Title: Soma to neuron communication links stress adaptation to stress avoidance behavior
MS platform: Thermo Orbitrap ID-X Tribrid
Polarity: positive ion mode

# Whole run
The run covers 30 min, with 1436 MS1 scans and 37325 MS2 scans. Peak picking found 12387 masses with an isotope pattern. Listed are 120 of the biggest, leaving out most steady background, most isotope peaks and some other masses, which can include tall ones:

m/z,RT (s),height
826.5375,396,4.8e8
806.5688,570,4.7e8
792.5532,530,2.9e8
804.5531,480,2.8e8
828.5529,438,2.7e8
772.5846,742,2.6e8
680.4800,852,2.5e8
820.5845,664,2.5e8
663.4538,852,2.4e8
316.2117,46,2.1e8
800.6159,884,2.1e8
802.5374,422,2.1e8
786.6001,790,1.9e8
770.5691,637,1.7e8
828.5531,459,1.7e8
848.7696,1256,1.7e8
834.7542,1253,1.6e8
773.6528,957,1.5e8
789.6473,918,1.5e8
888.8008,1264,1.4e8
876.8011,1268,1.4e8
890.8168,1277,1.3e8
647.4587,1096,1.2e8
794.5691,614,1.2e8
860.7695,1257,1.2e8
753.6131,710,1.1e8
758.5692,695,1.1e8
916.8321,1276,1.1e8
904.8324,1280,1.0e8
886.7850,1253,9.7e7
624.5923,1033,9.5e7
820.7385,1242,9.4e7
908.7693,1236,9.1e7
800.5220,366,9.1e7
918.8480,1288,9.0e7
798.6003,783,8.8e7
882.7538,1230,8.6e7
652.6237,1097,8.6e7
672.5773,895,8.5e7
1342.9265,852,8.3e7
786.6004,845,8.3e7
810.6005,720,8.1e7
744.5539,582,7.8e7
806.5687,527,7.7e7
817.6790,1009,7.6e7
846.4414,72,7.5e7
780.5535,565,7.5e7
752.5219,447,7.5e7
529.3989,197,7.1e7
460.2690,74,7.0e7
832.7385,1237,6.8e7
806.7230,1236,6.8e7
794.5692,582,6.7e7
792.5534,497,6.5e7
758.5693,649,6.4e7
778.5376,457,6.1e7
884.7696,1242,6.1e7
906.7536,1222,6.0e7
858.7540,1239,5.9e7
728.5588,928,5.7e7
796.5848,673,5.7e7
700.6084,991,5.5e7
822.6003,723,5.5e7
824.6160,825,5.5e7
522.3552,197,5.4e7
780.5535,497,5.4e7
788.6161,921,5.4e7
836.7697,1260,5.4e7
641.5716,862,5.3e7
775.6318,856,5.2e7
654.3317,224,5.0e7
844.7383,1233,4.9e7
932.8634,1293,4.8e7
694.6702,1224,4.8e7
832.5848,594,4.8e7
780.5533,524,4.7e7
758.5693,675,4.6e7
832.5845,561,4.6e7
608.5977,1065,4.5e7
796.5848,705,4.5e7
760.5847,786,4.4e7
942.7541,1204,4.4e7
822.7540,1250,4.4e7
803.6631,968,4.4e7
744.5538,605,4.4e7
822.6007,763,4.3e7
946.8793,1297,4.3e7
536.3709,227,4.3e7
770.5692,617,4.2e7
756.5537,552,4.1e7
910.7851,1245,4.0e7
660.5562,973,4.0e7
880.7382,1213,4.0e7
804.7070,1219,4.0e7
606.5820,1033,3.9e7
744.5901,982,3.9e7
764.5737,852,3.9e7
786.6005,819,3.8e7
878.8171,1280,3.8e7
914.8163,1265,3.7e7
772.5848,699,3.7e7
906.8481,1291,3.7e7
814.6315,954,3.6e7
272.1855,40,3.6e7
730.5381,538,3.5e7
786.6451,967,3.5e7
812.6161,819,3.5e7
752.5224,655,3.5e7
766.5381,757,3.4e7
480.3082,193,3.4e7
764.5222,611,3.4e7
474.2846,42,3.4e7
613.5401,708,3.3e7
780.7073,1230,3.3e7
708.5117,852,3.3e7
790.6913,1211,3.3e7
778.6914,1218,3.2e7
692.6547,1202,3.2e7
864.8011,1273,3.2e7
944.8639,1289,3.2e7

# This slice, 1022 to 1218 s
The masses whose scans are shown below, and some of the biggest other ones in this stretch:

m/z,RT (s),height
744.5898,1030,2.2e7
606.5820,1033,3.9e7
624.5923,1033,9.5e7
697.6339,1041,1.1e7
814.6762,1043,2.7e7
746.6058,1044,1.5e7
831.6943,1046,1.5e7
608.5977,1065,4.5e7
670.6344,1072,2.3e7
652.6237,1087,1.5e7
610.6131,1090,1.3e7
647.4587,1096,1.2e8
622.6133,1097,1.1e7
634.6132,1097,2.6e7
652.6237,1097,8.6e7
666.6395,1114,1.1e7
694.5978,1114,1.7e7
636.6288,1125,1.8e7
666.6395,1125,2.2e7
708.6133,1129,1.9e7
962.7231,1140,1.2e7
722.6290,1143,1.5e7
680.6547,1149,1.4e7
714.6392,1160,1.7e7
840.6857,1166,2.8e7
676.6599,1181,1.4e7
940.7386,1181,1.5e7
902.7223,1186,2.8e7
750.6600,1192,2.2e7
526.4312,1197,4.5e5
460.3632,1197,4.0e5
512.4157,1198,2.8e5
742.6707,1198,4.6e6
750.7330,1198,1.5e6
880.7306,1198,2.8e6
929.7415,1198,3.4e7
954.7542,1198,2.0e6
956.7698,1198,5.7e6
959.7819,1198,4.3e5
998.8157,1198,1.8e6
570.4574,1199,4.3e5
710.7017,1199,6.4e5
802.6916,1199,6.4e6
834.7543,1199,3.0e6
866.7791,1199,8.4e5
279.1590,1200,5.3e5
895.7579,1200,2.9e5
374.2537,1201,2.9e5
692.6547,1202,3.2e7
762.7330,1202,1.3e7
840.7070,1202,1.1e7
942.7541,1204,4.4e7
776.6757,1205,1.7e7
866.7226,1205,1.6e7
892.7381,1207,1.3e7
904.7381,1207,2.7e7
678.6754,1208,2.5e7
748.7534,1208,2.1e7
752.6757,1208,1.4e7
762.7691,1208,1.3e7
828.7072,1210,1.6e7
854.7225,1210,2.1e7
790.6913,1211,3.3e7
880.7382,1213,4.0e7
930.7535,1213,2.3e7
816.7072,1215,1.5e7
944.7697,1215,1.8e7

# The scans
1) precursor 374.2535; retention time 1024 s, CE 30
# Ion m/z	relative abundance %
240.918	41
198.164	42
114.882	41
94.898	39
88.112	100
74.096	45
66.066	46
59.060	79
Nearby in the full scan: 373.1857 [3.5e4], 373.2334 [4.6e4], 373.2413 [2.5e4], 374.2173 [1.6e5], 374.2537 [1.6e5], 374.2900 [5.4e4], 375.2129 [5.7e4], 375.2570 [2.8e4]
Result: Tentative composition C19H36NO6+. This scan alone may not settle the call. Some main peaks are unassigned, so the spectrum may be mixed. The spectrum may be mixed.

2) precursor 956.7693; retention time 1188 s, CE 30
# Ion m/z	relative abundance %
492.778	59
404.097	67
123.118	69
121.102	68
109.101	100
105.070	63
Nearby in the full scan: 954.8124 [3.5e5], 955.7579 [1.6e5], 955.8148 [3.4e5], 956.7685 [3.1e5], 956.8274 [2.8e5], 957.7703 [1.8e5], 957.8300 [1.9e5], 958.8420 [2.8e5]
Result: Tentative composition C62H102NO6+.

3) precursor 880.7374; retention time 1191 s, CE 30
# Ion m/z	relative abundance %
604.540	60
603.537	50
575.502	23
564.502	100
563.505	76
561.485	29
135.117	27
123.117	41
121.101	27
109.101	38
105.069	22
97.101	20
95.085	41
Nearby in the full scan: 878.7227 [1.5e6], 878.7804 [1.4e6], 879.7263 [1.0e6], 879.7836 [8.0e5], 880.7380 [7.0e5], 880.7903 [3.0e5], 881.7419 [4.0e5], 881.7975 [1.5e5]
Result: The ion is C56H98NO6+. Estimated probability 0.98. Likely class: Glycerolipids. This scan alone may not settle the call.
Annotated peaks:
  604.540 C39H72O4+•
  603.537 C42H69NO+•
  575.502 C37H67O4+
  563.505 C39H65NO+•
  135.117 C10H15+
  123.117 C9H15+
  121.101 C9H13+
  109.101 C8H13+
  105.069 C8H9+
  97.101 C7H13+
  95.085 C7H11+

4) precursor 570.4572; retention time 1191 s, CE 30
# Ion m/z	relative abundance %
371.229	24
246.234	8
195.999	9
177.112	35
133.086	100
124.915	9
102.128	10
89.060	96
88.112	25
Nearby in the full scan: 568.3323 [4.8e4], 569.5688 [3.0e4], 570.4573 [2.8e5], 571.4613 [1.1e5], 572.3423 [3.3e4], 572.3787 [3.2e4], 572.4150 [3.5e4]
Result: The ion is C29H64NO9+. Estimated probability 0.97. Likely class: Organooxygen compounds.
Annotated peaks:
  177.112 C8H17O4+
  133.086 C6H13O3+
  89.060 C4H9O2+

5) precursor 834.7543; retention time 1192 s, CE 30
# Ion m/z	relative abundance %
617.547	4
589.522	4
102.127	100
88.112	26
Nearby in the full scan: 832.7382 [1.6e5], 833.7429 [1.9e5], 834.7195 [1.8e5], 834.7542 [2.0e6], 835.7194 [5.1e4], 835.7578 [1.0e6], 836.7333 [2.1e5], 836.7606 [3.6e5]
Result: The ion is C52H100NO6+. Estimated probability 0.98. Likely class: Glycerolipids.

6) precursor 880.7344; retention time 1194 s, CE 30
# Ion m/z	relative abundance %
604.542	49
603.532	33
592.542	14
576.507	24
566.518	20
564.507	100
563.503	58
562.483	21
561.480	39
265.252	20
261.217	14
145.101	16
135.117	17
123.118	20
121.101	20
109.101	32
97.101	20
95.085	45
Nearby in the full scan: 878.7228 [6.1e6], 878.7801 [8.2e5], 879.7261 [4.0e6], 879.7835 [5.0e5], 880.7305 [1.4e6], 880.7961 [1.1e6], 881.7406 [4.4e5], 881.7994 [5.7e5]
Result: Tentative composition C54H99NNaO6+. Another ion of the same compound would help confirm this. Estimated probability 0.68.
Annotated peaks:
  604.542 C40H71NNaO+
  592.542 C39H71NNaO+
  563.503 C36H67O4+
  562.483 C35H64NO4+
  265.252 C18H33O+
  261.217 C16H30NaO+
  145.101 C11H13+
  135.117 C10H15+
  123.118 C9H15+
  121.101 C9H13+
  109.101 C8H13+
  97.101 C7H13+
  95.085 C7H11+

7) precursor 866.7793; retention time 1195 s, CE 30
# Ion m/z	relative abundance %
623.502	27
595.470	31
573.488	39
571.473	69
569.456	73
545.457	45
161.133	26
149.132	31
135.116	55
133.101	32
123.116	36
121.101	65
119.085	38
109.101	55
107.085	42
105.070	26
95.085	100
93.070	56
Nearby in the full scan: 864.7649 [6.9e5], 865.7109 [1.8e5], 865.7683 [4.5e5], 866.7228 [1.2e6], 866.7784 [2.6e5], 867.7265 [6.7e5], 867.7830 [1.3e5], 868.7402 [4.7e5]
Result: Low-mass fragments fit 149.132 C11H17+, 135.116 C10H15+, 133.101 C10H13+, 123.116 C9H15+, 121.101 C9H13+, 119.085 C9H11+, 109.101 C8H13+, 107.085 C8H11+, 105.070 C8H9+, 95.085 C7H11+, 93.070 C7H9+. Formula: undetermined. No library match. The spectrum may be mixed.

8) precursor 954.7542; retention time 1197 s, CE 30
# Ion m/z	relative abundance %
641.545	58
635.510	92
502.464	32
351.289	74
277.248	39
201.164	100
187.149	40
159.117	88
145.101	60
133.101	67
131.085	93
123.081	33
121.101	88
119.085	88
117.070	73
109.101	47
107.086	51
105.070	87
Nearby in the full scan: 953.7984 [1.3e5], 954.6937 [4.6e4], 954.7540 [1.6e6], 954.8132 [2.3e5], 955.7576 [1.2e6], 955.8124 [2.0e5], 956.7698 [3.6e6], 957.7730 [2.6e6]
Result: The ion is C62H100NO6+. Estimated probability 0.97. Likely class: Glycerolipids.
Annotated peaks:
  635.510 C38H69NO6+•
  351.289 C22H39O3+
  201.164 C15H21+
  159.117 C12H15+
  145.101 C11H13+
  133.101 C10H13+
  131.085 C10H11+
  123.081 C8H11O+
  121.101 C9H13+
  119.085 C9H11+
  117.070 C9H9+
  109.101 C8H13+
  107.086 C8H11+
  105.070 C8H9+

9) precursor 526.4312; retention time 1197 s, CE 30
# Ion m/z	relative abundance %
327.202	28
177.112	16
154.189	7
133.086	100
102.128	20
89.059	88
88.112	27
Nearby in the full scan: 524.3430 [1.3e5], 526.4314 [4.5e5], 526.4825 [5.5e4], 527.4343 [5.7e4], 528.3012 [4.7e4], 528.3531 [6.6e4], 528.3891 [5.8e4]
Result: The ion is C27H60NO8+. Estimated probability 0.99. Likely class: Organooxygen compounds.

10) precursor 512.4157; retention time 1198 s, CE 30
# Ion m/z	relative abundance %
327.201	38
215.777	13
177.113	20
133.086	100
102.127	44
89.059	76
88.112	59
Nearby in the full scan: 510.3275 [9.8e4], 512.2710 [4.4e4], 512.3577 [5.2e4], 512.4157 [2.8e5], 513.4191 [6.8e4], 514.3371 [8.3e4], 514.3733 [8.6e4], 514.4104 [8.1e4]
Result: The ion is C26H58NO8+. Estimated probability 0.99. Likely class: Organooxygen compounds.
Annotated peaks:
  327.201 C14H31O8+
  133.086 C6H13O3+
  89.059 C4H9O2+

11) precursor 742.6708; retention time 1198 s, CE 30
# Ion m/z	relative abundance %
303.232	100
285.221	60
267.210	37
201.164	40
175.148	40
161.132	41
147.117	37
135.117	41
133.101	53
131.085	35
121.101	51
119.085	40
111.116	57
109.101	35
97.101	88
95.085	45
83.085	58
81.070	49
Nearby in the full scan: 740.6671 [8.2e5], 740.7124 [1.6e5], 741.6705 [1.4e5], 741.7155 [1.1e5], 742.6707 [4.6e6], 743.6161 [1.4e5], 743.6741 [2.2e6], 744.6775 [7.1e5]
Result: Likely formula C48H84O4 ([M+NH4]+, ion C48H88NO4+). Estimated probability 0.87.
Annotated peaks:
  303.232 C20H31O2+
  285.221 C20H29O+
  267.210 C20H27+
  201.164 C15H21+
  175.148 C13H19+
  161.132 C12H17+
  147.117 C11H15+
  135.117 C10H15+
  133.101 C10H13+
  131.085 C10H11+
  121.101 C9H13+
  119.085 C9H11+
  111.116 C8H15+
  109.101 C8H13+
  97.101 C7H13+
  95.085 C7H11+
  83.085 C6H11+
  81.070 C6H9+

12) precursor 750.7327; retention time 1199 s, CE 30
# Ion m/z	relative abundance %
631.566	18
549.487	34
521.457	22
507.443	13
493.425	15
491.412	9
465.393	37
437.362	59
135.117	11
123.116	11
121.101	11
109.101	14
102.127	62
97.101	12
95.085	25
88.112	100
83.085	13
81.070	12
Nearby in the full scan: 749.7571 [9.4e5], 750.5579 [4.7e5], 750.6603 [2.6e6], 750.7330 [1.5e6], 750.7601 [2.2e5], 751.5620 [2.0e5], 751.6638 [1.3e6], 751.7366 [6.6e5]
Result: Low-mass fragments fit 135.117 C10H15+, 123.116 C9H15+, 121.101 C9H13+, 109.101 C8H13+, 102.127 C6H16N+, 97.101 C7H13+, 95.085 C7H11+, 88.112 C5H14N+, 83.085 C6H11+, 81.070 C6H9+. Ranked ion formulas (unconfirmed): C48H96NO4+ 0.28. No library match. The spectrum may be mixed.

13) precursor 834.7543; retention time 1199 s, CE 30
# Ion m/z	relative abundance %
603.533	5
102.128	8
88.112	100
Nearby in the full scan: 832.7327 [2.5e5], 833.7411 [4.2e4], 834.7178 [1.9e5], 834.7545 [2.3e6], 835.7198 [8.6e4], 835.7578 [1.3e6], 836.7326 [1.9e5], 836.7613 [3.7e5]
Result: The ion is C52H100NO6+. Estimated probability 0.99. Likely class: Glycerolipids.
Annotated peaks:
  603.533 C39H71O4+

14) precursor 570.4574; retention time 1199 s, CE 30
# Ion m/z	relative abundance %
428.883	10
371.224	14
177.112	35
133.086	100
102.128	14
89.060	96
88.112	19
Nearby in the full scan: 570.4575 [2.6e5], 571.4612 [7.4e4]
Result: Likely formula C29H60O9 ([M+NH4]+, ion C29H64NO9+). Estimated probability 0.94. Likely class: Organooxygen compounds.
Annotated peaks:
  177.112 C8H17O4+
  133.086 C6H13O3+
  89.060 C4H9O2+
Structure candidates for C29H60O9 [M+NH4]+, most likely first:
  CCCCCCCCCCCC(C)OCCOCCOCCOCCOCCOCCOCCOCCO, p=26%
  CCCCCCCCCCCCCOCCOCCOCCOCCOCCOCCOCCOCCO, p=14%
  CCCCCCCCCCC(CC)OCCOCCOCCOCCOCCOCCOCCOCCO (in silico), p=4%
  CCCCCCC(CCCCCC)OCCOCCOCCOCCOCCOCCOCCOCCO (in silico), p=3%
  other, p=53%

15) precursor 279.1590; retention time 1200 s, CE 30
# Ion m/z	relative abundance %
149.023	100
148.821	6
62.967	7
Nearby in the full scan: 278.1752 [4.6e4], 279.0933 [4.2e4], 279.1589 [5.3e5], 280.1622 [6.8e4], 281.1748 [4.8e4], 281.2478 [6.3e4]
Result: The ion is C16H23O4+. Estimated probability 0.95. Likely class: Benzene and substituted derivatives.
Annotated peaks:
  149.023 C8H5O3+
Structure candidates for C16H22O4 [M+H]+, most likely first:
  Dibutyl phthalate, CCCCOC(=O)c1ccccc1C(=O)OCCCC, p=26%
  Diisobutyl phthalate, CC(C)COC(=O)c1ccccc1C(=O)OCC(C)C, p=6%
  Octyl hydrogen phthalate, CCCCCCCCOC(=O)c1ccccc1C(=O)O, p=5%
  other, p=63%

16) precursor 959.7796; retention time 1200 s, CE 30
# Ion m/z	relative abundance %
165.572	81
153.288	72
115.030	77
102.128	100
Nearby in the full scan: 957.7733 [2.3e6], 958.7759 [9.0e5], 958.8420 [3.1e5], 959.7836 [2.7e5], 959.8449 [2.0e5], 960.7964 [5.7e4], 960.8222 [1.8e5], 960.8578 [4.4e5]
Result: The ion is C61H103N2O6+. Another ion of the same compound would help confirm this.

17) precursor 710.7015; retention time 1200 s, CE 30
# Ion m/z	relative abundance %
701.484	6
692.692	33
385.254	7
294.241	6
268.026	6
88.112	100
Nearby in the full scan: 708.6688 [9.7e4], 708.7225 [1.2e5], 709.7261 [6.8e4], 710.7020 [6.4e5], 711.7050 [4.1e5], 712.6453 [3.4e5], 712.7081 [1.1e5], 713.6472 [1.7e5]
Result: Tentative composition C45H92NO4+. Estimated probability 0.81.
Annotated peaks:
  692.692 C45H90NO3+ (H2O lost)
  88.112 C5H14N+

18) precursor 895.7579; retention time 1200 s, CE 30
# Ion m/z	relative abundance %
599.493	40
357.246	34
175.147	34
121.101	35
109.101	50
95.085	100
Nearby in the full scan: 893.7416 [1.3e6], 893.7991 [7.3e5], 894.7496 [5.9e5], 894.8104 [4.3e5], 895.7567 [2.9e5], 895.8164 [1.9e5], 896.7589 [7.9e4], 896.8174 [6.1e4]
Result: Tentative composition C57H100NO6+.

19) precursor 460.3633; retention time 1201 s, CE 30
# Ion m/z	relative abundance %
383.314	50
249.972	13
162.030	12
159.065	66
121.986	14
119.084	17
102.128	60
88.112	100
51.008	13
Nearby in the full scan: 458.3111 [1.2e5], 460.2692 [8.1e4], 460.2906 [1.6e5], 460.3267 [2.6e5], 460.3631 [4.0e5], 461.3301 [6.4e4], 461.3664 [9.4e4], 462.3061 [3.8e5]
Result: The ion is C25H50NO6+. Estimated probability 0.96.
Annotated peaks:
  383.314 C23H43O4+ (C2H7NO2 lost)
  159.065 C7H11O4+
  119.084 C9H11+

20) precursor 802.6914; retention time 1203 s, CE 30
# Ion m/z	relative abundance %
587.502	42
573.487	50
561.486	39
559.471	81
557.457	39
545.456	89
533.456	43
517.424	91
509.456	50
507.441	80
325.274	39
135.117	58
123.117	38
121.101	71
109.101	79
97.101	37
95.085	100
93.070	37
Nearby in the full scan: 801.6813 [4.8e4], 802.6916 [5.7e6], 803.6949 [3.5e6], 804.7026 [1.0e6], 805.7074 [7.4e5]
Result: [M+NH4]+ of TG 47:4, C50H88O6 (rule-based lipid annotation).
Annotated peaks:
  587.502 C38H67O4+
  573.487 C37H65O4+
  561.486 C36H65O4+
  559.471 C36H63O4+
  545.456 C35H61O4+
  533.456 C34H61O4+
  517.424 C33H57O4+
  509.456 C32H61O4+
  507.441 C32H59O4+
  325.274 C20H37O3+
  135.117 C10H15+
  123.117 C9H15+
  121.101 C9H13+
  109.101 C8H13+
  97.101 C7H13+
  95.085 C7H11+
  93.070 C7H9+

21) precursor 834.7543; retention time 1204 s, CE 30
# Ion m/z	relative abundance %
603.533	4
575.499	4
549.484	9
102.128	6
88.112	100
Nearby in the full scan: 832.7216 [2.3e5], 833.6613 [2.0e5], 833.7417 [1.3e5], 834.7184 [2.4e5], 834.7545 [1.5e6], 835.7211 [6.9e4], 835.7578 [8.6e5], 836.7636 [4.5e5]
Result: The ion is C52H100NO6+. Estimated probability 0.99. Likely class: Glycerolipids.
Annotated peaks:
  603.533 C39H71O4+

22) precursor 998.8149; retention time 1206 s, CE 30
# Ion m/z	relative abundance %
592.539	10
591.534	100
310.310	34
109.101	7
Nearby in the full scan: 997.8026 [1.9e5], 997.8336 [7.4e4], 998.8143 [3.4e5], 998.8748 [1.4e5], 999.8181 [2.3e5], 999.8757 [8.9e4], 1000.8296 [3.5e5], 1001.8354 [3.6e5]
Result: Likely formula C58H112NO9P ([M+H]+, ion C58H113NO9P+). Estimated probability 0.95. Likely class: Glycerophospholipids.
Annotated peaks:
  591.534 C38H71O4+
  310.310 C20H40NO+
  109.101 C8H13+
Structure candidates for C58H112NO9P [M+H]+, most likely first:
  CCCCCCCCC=CCCCCCCCC(=O)OC(COC(=O)CCCCCCCCCCCCCCCC)COP(=O)(O)OCCNC(=O)CCCCCCCCCCCCCCCCC, p=11%
  CCCCCCCCC=CCCCCCCCC(=O)OCC(COP(=O)(O)OCCNC(=O)CCCCCCCCCCCCCCCCC)OC(=O)CCCCCCCCCCCCCCCC, p=8%
  other, p=81%

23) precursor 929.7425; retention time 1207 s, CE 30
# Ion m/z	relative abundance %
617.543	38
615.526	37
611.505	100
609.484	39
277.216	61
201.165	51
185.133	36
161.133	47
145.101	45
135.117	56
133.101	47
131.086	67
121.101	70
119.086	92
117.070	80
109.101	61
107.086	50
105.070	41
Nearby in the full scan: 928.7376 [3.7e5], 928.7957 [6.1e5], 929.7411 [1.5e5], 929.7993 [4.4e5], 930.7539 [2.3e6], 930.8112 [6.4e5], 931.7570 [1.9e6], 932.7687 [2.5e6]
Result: The ion is C60H98NO6+. Estimated probability 0.91. Likely class: Glycerolipids. What was isolated is the M+1 isotope of that ion. The spectrum may be mixed.

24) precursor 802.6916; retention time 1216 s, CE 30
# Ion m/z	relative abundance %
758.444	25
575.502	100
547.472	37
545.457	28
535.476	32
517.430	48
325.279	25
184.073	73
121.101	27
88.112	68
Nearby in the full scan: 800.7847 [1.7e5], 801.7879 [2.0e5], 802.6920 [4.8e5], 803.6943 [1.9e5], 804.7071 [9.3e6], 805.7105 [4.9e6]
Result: Low-mass fragments fit 121.101 C9H13+, 88.112 C5H14N+. Formula: undetermined. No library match.

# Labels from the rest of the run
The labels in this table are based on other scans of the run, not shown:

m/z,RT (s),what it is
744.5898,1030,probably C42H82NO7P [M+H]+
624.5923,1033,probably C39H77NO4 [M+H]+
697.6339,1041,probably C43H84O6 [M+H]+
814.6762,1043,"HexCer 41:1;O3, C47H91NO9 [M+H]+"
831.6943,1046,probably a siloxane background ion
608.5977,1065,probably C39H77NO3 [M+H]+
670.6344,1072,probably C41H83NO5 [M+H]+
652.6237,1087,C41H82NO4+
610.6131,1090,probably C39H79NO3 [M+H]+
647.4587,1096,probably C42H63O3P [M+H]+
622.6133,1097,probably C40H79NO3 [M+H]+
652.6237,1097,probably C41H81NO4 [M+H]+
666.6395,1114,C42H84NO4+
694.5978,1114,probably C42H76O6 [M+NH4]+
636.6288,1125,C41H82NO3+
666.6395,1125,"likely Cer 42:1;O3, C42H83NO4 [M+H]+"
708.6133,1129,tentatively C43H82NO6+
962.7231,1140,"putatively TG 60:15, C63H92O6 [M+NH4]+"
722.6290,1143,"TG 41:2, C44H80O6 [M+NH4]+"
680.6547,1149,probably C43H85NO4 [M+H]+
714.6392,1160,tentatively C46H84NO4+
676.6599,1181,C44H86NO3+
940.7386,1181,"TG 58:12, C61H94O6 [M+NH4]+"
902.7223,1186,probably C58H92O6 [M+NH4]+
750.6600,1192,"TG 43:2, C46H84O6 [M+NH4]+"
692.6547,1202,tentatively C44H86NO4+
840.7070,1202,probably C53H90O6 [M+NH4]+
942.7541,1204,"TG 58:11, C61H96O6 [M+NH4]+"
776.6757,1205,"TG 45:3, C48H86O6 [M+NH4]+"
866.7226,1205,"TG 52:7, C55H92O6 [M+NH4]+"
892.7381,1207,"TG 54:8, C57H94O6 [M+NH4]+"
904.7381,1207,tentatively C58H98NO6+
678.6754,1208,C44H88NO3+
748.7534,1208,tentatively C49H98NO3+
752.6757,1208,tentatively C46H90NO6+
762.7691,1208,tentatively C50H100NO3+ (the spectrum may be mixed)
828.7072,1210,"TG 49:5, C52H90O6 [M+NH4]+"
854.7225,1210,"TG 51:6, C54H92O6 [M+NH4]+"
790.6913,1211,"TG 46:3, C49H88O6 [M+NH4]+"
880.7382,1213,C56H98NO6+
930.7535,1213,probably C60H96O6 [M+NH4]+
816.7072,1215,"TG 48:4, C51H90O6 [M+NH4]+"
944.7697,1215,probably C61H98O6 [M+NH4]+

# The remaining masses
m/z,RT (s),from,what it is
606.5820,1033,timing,probably [M+H-H2O]+ of the molecule that gives 624.5923 (C39H77NO4)
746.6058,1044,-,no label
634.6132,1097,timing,probably [M+H-H2O]+ of the molecule that gives 652.6237 (C41H81NO4)
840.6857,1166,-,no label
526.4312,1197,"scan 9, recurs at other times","C27H60NO8+ (perhaps background, or a peak's tail)"
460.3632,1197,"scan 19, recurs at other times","C25H50NO6+ (perhaps background, or a peak's tail)"
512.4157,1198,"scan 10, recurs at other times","C26H58NO8+ (perhaps background, or a peak's tail)"
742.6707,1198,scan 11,probably C48H84O4 [M+NH4]+
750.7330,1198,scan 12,no label
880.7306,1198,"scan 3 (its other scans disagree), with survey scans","probably an isotope peak of 878.7227, and not the ion that its scan alone suggests"
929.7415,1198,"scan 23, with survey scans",probably an isotope peak of 928.7380
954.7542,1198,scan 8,C62H100NO6+
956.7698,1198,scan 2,tentatively C62H102NO6+
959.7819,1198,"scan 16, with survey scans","probably an isotope peak of 956.7698, and not the ion that its scan alone suggests"
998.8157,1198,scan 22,probably C58H112NO9P [M+H]+
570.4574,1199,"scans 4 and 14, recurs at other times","probably C29H60O9 [M+NH4]+ (perhaps background, or a peak's tail)"
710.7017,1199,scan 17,tentatively C45H92NO4+
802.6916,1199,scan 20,"TG 47:4, C50H88O6 [M+NH4]+"
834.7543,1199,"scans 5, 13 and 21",C52H100NO6+
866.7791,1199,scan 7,no label
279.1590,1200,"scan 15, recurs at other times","C16H23O4+ (perhaps background, or a peak's tail)"
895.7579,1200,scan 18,perhaps an isotope peak of C57H100NO6+
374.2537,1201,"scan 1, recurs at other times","tentatively C19H36NO6+ (the spectrum may be mixed) (perhaps background, or a peak's tail)"
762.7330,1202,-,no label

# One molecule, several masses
- At 1033 s, 2 masses probably come from one molecule, C39H77NO4: 624.5923 [M+H]+ and 606.5820 [M+H-H2O]+.
- At 1097 s, 2 masses probably come from one molecule, C41H81NO4: 652.6237 [M+H]+ and 634.6132 [M+H-H2O]+.